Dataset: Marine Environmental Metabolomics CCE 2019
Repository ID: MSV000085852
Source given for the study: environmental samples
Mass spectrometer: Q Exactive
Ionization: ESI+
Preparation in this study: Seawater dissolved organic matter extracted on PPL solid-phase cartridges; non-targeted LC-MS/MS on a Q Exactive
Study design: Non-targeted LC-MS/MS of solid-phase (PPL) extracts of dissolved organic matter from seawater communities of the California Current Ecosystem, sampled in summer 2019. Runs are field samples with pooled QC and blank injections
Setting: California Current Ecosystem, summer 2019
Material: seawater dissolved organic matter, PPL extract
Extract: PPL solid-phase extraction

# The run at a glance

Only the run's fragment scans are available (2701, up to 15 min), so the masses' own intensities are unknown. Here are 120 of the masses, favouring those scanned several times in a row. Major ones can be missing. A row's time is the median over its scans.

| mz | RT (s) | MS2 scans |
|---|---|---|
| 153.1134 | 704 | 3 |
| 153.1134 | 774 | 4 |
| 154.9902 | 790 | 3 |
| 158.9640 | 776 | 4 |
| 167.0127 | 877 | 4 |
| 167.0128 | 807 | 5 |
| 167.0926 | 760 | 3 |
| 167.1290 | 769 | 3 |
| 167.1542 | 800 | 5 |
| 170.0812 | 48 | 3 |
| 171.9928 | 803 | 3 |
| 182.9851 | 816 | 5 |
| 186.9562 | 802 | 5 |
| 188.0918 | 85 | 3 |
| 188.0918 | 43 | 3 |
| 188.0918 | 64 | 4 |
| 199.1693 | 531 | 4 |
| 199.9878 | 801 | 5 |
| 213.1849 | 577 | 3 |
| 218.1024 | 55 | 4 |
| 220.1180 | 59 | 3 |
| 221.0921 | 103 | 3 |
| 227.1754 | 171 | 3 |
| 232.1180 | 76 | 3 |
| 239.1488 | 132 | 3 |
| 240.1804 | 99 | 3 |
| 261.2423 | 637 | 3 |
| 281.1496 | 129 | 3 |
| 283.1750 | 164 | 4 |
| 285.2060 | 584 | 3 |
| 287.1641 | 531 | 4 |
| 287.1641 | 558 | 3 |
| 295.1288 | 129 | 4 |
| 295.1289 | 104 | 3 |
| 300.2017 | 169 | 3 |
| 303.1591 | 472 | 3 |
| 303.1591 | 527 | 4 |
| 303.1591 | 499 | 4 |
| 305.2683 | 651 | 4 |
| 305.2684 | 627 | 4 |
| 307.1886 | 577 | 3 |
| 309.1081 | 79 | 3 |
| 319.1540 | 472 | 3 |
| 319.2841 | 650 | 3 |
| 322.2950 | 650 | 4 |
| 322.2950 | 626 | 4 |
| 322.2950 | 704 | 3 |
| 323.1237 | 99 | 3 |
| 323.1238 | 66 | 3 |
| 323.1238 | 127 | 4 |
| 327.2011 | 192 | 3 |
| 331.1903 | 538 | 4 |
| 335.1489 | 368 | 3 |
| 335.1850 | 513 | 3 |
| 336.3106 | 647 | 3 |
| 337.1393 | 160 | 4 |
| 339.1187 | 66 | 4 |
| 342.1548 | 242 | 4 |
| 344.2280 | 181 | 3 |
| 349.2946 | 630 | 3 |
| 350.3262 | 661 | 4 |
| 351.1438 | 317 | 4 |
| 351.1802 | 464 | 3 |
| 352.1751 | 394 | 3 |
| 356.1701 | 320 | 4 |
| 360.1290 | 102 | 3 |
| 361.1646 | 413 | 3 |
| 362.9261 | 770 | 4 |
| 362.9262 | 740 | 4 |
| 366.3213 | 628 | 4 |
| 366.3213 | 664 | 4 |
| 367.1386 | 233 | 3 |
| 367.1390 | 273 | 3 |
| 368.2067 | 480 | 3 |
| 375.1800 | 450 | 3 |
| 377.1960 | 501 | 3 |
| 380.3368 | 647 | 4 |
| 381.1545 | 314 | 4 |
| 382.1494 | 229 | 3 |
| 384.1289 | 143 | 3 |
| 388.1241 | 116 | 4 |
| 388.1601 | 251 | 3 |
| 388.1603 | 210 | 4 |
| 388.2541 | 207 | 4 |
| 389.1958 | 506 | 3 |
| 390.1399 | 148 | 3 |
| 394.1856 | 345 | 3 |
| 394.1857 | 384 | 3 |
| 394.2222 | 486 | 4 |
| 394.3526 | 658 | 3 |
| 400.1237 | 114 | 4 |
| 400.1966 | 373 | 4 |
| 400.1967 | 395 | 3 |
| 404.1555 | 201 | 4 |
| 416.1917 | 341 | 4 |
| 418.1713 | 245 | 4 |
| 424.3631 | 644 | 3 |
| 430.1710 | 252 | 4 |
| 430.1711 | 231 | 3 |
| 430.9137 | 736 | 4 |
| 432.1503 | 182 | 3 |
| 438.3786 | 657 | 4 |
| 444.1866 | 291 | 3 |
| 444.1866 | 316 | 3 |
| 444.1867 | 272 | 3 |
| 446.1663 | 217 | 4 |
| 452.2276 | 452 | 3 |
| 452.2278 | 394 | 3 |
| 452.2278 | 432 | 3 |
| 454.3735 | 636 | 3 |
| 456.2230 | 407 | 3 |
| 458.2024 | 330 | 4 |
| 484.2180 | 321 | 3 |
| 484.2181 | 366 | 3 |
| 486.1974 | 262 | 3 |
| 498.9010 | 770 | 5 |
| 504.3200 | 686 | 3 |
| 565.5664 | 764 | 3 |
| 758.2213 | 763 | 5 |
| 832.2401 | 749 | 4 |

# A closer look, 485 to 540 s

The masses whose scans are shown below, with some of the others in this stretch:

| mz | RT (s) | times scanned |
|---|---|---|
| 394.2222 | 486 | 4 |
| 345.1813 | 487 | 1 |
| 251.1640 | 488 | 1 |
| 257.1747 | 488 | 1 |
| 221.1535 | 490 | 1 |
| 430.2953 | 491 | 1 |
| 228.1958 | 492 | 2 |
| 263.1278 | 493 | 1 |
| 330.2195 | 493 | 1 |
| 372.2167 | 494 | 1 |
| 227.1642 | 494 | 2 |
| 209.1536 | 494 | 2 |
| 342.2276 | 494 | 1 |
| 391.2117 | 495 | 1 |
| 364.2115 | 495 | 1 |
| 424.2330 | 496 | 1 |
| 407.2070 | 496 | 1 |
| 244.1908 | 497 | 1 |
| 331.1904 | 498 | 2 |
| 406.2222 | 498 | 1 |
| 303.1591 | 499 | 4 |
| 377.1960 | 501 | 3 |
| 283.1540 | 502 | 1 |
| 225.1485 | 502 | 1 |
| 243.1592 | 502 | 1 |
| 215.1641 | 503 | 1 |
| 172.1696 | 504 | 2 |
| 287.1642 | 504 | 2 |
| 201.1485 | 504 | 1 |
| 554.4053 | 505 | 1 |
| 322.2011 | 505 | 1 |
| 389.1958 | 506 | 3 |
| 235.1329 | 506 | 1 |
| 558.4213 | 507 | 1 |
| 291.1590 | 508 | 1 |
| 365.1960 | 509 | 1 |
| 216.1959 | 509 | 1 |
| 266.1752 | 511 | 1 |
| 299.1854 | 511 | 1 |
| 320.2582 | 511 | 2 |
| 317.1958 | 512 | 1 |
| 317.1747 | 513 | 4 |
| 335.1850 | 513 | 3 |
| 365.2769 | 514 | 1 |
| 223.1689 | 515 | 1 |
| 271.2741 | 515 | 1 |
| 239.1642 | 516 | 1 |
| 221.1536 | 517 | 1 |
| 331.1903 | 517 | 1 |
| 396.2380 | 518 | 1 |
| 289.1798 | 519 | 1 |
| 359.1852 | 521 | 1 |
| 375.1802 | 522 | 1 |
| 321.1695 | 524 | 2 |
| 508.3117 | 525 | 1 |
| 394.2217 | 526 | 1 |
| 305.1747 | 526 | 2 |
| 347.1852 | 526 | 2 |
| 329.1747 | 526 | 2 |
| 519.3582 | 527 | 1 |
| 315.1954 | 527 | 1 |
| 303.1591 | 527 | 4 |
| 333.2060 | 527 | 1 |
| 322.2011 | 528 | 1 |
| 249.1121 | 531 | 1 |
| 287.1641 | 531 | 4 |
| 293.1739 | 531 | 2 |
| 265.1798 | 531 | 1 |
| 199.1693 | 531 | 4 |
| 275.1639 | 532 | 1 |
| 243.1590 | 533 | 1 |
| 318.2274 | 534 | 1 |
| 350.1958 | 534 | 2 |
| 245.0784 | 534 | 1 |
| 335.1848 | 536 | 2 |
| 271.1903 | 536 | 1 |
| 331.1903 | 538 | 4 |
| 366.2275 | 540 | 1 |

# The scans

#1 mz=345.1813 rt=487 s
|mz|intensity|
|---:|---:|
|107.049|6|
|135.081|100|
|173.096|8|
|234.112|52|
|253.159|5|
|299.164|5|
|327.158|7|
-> The ion is C19H25N2O4+. (p = 0.97)

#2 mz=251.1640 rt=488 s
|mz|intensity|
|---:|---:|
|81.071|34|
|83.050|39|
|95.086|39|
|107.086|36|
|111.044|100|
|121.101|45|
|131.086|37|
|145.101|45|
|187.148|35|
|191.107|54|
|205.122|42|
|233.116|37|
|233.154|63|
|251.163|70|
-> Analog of 7alpha-Hydroxydehydrocostus lactone (C=C1CCC2(O)C(=C)C(=O)OC2C2C(=C)CCC12); mass difference +4.0313, +H4. Ion C15H23O3+, neutral C15H22O3. Treat the relationship as a lead only.

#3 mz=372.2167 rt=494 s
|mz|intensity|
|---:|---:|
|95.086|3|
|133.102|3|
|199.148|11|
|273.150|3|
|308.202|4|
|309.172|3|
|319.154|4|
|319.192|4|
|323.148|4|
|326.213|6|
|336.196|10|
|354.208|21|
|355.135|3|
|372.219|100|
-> The ion is C22H30NO4+. (p = 1.00)

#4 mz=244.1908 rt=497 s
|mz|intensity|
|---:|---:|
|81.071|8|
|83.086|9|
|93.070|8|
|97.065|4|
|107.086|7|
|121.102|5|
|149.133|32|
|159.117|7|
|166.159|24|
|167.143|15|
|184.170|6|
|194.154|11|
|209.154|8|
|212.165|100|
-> Ion C13H26NO3+, likely [M+H]+ of C13H25NO3; structure open. (p = 1.00) Class: Fatty Acyls.

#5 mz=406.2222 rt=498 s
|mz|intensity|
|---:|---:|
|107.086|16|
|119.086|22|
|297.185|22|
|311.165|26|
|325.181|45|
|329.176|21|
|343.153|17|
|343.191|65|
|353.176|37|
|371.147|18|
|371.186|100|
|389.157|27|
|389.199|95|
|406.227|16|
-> Ion C22H32NO6+, likely [M+NH4]+ of C22H28O6; structure open. (p = 0.96)

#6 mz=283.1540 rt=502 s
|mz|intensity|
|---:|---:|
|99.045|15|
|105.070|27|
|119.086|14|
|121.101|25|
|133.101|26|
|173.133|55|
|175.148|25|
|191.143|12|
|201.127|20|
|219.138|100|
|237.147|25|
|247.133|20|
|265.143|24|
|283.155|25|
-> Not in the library, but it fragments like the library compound (CC(C(=O)O)=C1CCC2(C)CCC(=O)C(C)C2C1=O) offset by +18.0106 = +H2O. Ion formula C15H23O5+. The scaffold is a hypothesis.

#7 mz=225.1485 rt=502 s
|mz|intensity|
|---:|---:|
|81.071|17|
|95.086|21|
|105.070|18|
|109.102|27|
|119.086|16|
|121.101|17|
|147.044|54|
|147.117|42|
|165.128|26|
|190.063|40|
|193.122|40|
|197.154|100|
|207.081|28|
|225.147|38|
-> The ion is C13H21O3+. (p = 1.00)

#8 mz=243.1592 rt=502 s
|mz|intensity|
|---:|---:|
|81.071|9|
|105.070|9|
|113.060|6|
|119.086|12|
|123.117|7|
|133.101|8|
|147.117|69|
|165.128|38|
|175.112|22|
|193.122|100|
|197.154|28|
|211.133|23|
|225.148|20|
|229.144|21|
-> The ion is C13H23O4+. (p = 1.00)

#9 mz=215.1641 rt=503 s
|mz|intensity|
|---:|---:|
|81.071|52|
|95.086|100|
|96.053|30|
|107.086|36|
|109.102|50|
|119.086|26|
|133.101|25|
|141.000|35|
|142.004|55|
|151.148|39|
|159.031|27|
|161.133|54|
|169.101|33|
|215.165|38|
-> Ion C12H23O3+, likely [M+H]+ of C12H22O3; structure open. (p = 0.74)

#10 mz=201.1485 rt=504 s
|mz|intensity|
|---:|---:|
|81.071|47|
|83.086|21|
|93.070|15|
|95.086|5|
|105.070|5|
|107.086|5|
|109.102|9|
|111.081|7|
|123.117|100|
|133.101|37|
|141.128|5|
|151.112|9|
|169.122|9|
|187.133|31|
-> The ion is C11H21O3+. (p = 1.00)

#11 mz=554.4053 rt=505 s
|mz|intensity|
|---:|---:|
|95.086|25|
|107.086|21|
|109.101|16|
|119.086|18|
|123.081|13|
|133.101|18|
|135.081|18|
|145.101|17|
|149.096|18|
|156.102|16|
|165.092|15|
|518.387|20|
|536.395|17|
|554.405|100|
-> Ion formula probably C31H56NO7+. (p = 0.82)

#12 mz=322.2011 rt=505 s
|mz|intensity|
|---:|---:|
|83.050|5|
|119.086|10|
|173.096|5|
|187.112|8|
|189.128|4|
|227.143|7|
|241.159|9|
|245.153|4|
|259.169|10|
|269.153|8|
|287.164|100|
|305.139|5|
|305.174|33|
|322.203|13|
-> Ion C18H28NO4+, likely [M+NH4]+ of C18H24O4; structure open. (p = 0.98).
Possible structures for C18H24O4 [M+NH4]+ (probability):
  CC1=CC(=O)C(C)(CCC(=O)O)C2C3CC4CC12CC4(C)O3 0.14
  CC(C=CC1(O)C(C)=C(C2CC2)C(=O)CC1(C)C)=CC(=O)O 0.13
  C=CCC1=C(C)C(O)(C=CC(C)=CC(=O)O)C(C)(C)CC1=O 0.06
  CC12CCC34CC3(CC(=O)O)C(=O)CCC4C1(C)CCC2=O 0.06
  not listed 0.61

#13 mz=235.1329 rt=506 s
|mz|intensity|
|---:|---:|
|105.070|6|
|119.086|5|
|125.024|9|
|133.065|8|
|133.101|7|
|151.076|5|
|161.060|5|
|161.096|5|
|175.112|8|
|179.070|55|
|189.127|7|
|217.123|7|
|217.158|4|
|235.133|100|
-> The ion is C14H19O3+. (p = 1.00)

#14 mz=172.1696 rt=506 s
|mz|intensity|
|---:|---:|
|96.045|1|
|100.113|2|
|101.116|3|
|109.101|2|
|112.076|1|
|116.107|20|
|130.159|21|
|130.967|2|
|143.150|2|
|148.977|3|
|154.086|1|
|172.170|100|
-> Ion C10H22NO+, likely [M+H]+ of C10H21NO; structure open. (p = 0.95). Class: Carboxylic acids and derivatives.
Possible structures for C10H21NO [M+H]+ (probability):
  N,N-Dibutylacetamide, CCCCN(CCCC)C(C)=O 0.17
  not listed 0.83

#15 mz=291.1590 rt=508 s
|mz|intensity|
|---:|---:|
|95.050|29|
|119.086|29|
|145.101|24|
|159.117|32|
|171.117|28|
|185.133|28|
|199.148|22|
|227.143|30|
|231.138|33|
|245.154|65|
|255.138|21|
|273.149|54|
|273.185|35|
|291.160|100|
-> The ion is C17H23O4+. (p = 1.00)

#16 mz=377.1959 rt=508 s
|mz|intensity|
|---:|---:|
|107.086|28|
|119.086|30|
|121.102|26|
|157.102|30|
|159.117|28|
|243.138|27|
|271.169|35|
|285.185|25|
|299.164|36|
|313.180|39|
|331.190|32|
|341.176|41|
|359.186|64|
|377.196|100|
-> Ion C21H29O6+, likely [M+H]+ of C21H28O6; structure open. (p = 0.88) Class: Prenol lipids.

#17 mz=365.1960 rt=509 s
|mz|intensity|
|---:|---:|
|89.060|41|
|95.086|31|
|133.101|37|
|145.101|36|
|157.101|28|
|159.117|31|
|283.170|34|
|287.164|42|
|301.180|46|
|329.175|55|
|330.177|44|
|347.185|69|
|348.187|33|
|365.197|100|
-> Ion C20H29O6+, likely [M+H]+ of C20H28O6; structure open. (p = 0.94)

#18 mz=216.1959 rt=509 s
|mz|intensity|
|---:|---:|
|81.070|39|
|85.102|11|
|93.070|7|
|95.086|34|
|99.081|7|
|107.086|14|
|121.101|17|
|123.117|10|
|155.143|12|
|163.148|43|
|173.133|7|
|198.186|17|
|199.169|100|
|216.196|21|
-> The ion is C12H26NO2+. (p = 1.00) Class: Organooxygen compounds.

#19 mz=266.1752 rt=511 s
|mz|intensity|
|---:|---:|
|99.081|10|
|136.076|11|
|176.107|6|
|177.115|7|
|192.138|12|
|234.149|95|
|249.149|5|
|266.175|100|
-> The ion is C15H24NO3+. (p = 1.00)

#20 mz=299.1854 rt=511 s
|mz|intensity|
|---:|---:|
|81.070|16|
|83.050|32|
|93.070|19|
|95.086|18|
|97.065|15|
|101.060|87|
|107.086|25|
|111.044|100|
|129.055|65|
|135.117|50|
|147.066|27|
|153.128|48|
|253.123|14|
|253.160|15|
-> The ion is C16H27O5+. (p = 1.00)

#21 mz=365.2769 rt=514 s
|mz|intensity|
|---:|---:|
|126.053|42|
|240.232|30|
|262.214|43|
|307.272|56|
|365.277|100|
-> [M+Na]+ of C19H38N2O3: Lauramidopropyl betaine, CCCCCCCCCCCC(=O)NCCC[N+](C)(C)CC(=O)[O-], or an isomer much like it. (p = 0.93) Class: Carboxylic acids and derivatives.

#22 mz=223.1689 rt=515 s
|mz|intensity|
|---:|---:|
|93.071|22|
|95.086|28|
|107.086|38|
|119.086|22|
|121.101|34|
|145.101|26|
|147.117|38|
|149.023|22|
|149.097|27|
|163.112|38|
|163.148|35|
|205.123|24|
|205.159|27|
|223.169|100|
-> The ion is C14H23O2+. (p = 1.00)

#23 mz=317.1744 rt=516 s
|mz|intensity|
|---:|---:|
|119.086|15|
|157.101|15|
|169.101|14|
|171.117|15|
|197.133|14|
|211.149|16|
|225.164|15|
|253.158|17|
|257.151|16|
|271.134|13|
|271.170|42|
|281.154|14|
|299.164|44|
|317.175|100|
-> The ion is C19H25O4+. (p = 1.00)

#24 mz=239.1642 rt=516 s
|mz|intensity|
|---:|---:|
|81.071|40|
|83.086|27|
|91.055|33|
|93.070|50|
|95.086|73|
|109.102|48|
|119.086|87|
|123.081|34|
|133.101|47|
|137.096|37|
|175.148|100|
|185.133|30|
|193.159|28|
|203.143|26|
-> Level 3: related to the [M+H-H2O]+ ion of Brassylic acid, O=C(O)CCCCCCCCCCCC(=O)O, with +C (+12.0000 Da). That gives C14H23O3+. The formula is firmer than the structure.

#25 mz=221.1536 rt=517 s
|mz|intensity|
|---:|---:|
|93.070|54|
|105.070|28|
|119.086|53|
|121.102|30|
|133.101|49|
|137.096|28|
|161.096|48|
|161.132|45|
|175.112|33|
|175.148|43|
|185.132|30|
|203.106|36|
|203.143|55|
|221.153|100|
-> The ion is C14H21O2+. (p = 0.99)

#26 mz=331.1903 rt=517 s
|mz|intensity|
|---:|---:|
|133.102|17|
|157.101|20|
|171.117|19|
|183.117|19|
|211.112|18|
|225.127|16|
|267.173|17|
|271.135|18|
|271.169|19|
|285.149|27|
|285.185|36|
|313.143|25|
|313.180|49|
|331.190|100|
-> The ion is C20H27O4+. (p = 1.00)

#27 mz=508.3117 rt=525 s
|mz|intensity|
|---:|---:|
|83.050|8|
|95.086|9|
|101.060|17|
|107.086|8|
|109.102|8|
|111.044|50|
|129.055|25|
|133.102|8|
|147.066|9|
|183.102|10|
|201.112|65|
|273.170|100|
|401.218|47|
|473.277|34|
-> Ion C24H46NO10+, likely [M+NH4]+ of C24H42O10; structure open. (p = 0.95).
Possible structures for C24H42O10 [M+NH4]+ (probability):
  O=C(CCCCC(=O)OCCCCOC(=O)CCCCC(=O)OCCCCO)OCCCCO 0.40
  not listed 0.60

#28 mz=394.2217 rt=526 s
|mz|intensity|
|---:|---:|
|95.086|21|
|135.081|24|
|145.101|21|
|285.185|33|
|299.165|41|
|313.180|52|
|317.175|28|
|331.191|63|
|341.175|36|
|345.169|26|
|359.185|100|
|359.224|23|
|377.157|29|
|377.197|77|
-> Ion C21H32NO6+, likely [M+NH4]+ of C21H28O6; structure open. (p = 0.97)

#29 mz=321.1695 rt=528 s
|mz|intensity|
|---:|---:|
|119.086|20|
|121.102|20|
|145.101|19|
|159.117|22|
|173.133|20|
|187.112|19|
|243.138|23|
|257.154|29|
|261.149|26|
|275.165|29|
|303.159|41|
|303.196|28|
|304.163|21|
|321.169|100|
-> Ion C18H25O5+, likely [M+H]+ of C18H24O5; structure open. (p = 0.89)

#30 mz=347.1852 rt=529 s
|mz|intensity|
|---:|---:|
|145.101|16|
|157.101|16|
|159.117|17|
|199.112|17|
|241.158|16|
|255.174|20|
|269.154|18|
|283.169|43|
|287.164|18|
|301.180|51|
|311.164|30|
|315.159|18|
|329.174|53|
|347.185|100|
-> The ion is C20H27O5+. (p = 1.00)

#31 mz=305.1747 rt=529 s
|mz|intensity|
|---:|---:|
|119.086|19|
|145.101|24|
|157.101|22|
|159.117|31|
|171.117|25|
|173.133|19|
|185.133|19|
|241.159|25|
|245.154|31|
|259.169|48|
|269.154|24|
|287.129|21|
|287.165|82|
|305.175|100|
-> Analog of parthenolide (C=C1C(=O)OC2C1CCC(C)=CCCC1(C)OC21); mass difference +56.0262, +C3H4O. Ion C18H25O4+, neutral C18H24O4. The formula is firmer than the structure.

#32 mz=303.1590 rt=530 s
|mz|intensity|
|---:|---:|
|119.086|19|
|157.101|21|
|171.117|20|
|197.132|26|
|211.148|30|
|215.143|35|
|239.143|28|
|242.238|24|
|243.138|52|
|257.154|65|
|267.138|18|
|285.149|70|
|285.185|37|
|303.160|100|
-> The ion is C18H23O4+. (p = 1.00)

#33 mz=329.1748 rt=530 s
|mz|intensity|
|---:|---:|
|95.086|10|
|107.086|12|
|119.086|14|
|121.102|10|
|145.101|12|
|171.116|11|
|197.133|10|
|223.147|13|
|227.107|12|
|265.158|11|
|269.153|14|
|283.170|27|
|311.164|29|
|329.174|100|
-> The ion is C20H25O4+. (p = 1.00)

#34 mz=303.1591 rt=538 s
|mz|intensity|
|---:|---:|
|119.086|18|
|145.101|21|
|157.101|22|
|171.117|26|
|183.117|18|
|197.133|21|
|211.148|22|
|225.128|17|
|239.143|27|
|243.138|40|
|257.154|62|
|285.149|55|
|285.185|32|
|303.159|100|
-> The ion is C18H23O4+. (p = 1.00)

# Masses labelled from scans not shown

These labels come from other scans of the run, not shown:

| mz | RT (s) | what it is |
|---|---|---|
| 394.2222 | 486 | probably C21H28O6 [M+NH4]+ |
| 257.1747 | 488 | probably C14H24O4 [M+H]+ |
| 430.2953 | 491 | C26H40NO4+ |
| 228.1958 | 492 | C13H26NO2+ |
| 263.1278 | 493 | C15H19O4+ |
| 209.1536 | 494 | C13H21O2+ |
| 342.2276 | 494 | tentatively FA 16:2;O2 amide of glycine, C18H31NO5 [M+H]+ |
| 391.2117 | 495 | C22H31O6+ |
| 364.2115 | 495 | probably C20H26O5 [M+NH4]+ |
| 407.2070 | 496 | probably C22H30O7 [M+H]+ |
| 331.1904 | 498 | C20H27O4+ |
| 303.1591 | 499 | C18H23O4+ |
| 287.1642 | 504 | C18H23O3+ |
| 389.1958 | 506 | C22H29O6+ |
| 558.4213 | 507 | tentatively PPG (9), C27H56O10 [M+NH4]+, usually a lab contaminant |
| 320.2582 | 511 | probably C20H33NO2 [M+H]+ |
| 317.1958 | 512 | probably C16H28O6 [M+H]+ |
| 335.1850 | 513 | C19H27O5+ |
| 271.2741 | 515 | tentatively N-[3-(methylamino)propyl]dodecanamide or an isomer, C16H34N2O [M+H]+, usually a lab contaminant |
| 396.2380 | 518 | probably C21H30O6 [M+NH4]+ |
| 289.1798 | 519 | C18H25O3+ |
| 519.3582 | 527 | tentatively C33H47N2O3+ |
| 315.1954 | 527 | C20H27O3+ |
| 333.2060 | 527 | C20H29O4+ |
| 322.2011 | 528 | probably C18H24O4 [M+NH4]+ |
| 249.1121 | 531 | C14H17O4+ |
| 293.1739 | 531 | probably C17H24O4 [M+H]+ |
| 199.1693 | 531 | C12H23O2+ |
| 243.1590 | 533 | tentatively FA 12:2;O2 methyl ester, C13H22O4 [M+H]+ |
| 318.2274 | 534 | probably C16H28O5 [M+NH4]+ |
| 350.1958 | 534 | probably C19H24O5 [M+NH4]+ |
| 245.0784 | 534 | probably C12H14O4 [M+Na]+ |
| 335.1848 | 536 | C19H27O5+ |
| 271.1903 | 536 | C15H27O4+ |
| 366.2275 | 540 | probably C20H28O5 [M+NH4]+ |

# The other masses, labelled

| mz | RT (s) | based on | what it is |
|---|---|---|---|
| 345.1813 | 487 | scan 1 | C19H25N2O4+ |
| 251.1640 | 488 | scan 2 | C15H23O3+ |
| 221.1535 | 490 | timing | probably [M+H-2H2O]+ of the molecule that gives 257.1747 (C14H24O4) |
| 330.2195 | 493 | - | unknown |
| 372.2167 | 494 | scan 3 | C22H30NO4+ |
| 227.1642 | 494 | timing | probably [M+H-NH3]+ of the molecule that gives 244.1908 (C13H25NO3) |
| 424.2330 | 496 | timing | probably [M+NH4]+ of the molecule that gives 407.2070 (C22H30O7) |
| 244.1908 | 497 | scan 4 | probably C13H25NO3 [M+H]+ |
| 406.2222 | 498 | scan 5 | probably C22H28O6 [M+NH4]+ |
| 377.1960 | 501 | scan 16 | probably C21H28O6 [M+H]+ |
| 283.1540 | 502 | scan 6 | C15H23O5+ |
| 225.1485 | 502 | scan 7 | C13H21O3+ |
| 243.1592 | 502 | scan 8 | C13H23O4+ |
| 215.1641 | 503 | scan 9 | probably C12H22O3 [M+H]+ |
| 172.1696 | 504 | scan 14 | probably C10H21NO [M+H]+ |
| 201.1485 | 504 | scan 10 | C11H21O3+ |
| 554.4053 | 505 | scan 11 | tentatively C31H56NO7+ |
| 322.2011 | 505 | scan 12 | probably C18H24O4 [M+NH4]+ |
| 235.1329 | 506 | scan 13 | C14H19O3+ |
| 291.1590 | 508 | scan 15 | C17H23O4+ |
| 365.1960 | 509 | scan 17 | probably C20H28O6 [M+H]+ |
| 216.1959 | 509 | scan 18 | C12H26NO2+ |
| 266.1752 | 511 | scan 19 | C15H24NO3+ |
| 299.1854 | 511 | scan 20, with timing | probably [M+H-H2O]+ of the molecule that gives 317.1958 (C16H28O6) |
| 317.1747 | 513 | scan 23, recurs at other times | C19H25O4+ (perhaps background, or a peak's tail) |
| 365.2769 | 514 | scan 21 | Lauramidopropyl betaine or an isomer, C19H38N2O3 [M+Na]+, usually a lab contaminant |
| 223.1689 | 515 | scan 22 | C14H23O2+ |
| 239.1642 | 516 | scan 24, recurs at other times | C14H23O3+ (perhaps background, or a peak's tail) |
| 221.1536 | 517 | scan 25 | C14H21O2+ |
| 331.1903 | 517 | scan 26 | C20H27O4+ |
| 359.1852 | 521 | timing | probably [M+H-H2O]+ of the molecule that gives 394.2217 (C21H28O6) |
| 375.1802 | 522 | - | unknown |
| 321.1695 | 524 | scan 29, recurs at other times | probably C18H24O5 [M+H]+ (perhaps background, or a peak's tail) |
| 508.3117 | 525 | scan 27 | probably C24H42O10 [M+NH4]+ |
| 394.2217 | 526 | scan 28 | probably C21H28O6 [M+NH4]+ |
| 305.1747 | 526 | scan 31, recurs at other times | C18H25O4+ (perhaps background, or a peak's tail) |
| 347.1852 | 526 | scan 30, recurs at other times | C20H27O5+ (perhaps background, or a peak's tail) |
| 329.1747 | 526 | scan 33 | C20H25O4+ |
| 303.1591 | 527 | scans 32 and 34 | C18H23O4+ |
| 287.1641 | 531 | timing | probably [M+H-H2O]+ of the molecule that gives 322.2011 (C18H24O4) |
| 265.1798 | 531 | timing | probably [M+H-2H2O]+ of the molecule that gives 318.2274 (C16H28O5) |
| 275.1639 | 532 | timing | probably [M+H-H2O]+ of the molecule that gives 293.1739 (C17H24O4) |
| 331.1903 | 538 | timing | probably [M+H-H2O]+ of the molecule that gives 366.2275 (C20H28O5) |

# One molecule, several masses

- At 488 s, 2 masses probably come from one molecule, C14H24O4: 257.1747 [M+H]+ and 221.1535 [M+H-2H2O]+.
- At 496 s, 2 masses probably come from one molecule, C22H30O7: 407.2070 [M+H]+ and 424.2330 [M+NH4]+.
- At 497 s, 2 masses probably come from one molecule, C13H25NO3: 244.1908 [M+H]+ and 227.1642 [M+H-NH3]+.
- At 512 s, 2 masses probably come from one molecule, C16H28O6: 317.1958 [M+H]+ and 299.1854 [M+H-H2O]+.
- At 526 s, 2 masses probably come from one molecule, C21H28O6: 394.2217 [M+NH4]+ and 359.1852 [M+H-H2O]+.
- At 528 s, 2 masses probably come from one molecule, C18H24O4: 322.2011 [M+NH4]+ and 287.1641 [M+H-H2O]+.
- At 531 s, 2 masses probably come from one molecule, C17H24O4: 293.1739 [M+H]+ and 275.1639 [M+H-H2O]+.
- At 534 s, 2 masses probably come from one molecule, C16H28O5: 318.2274 [M+NH4]+ and 265.1798 [M+H-2H2O]+.
- At 540 s, 2 masses probably come from one molecule, C20H28O5: 366.2275 [M+NH4]+ and 331.1903 [M+H-H2O]+.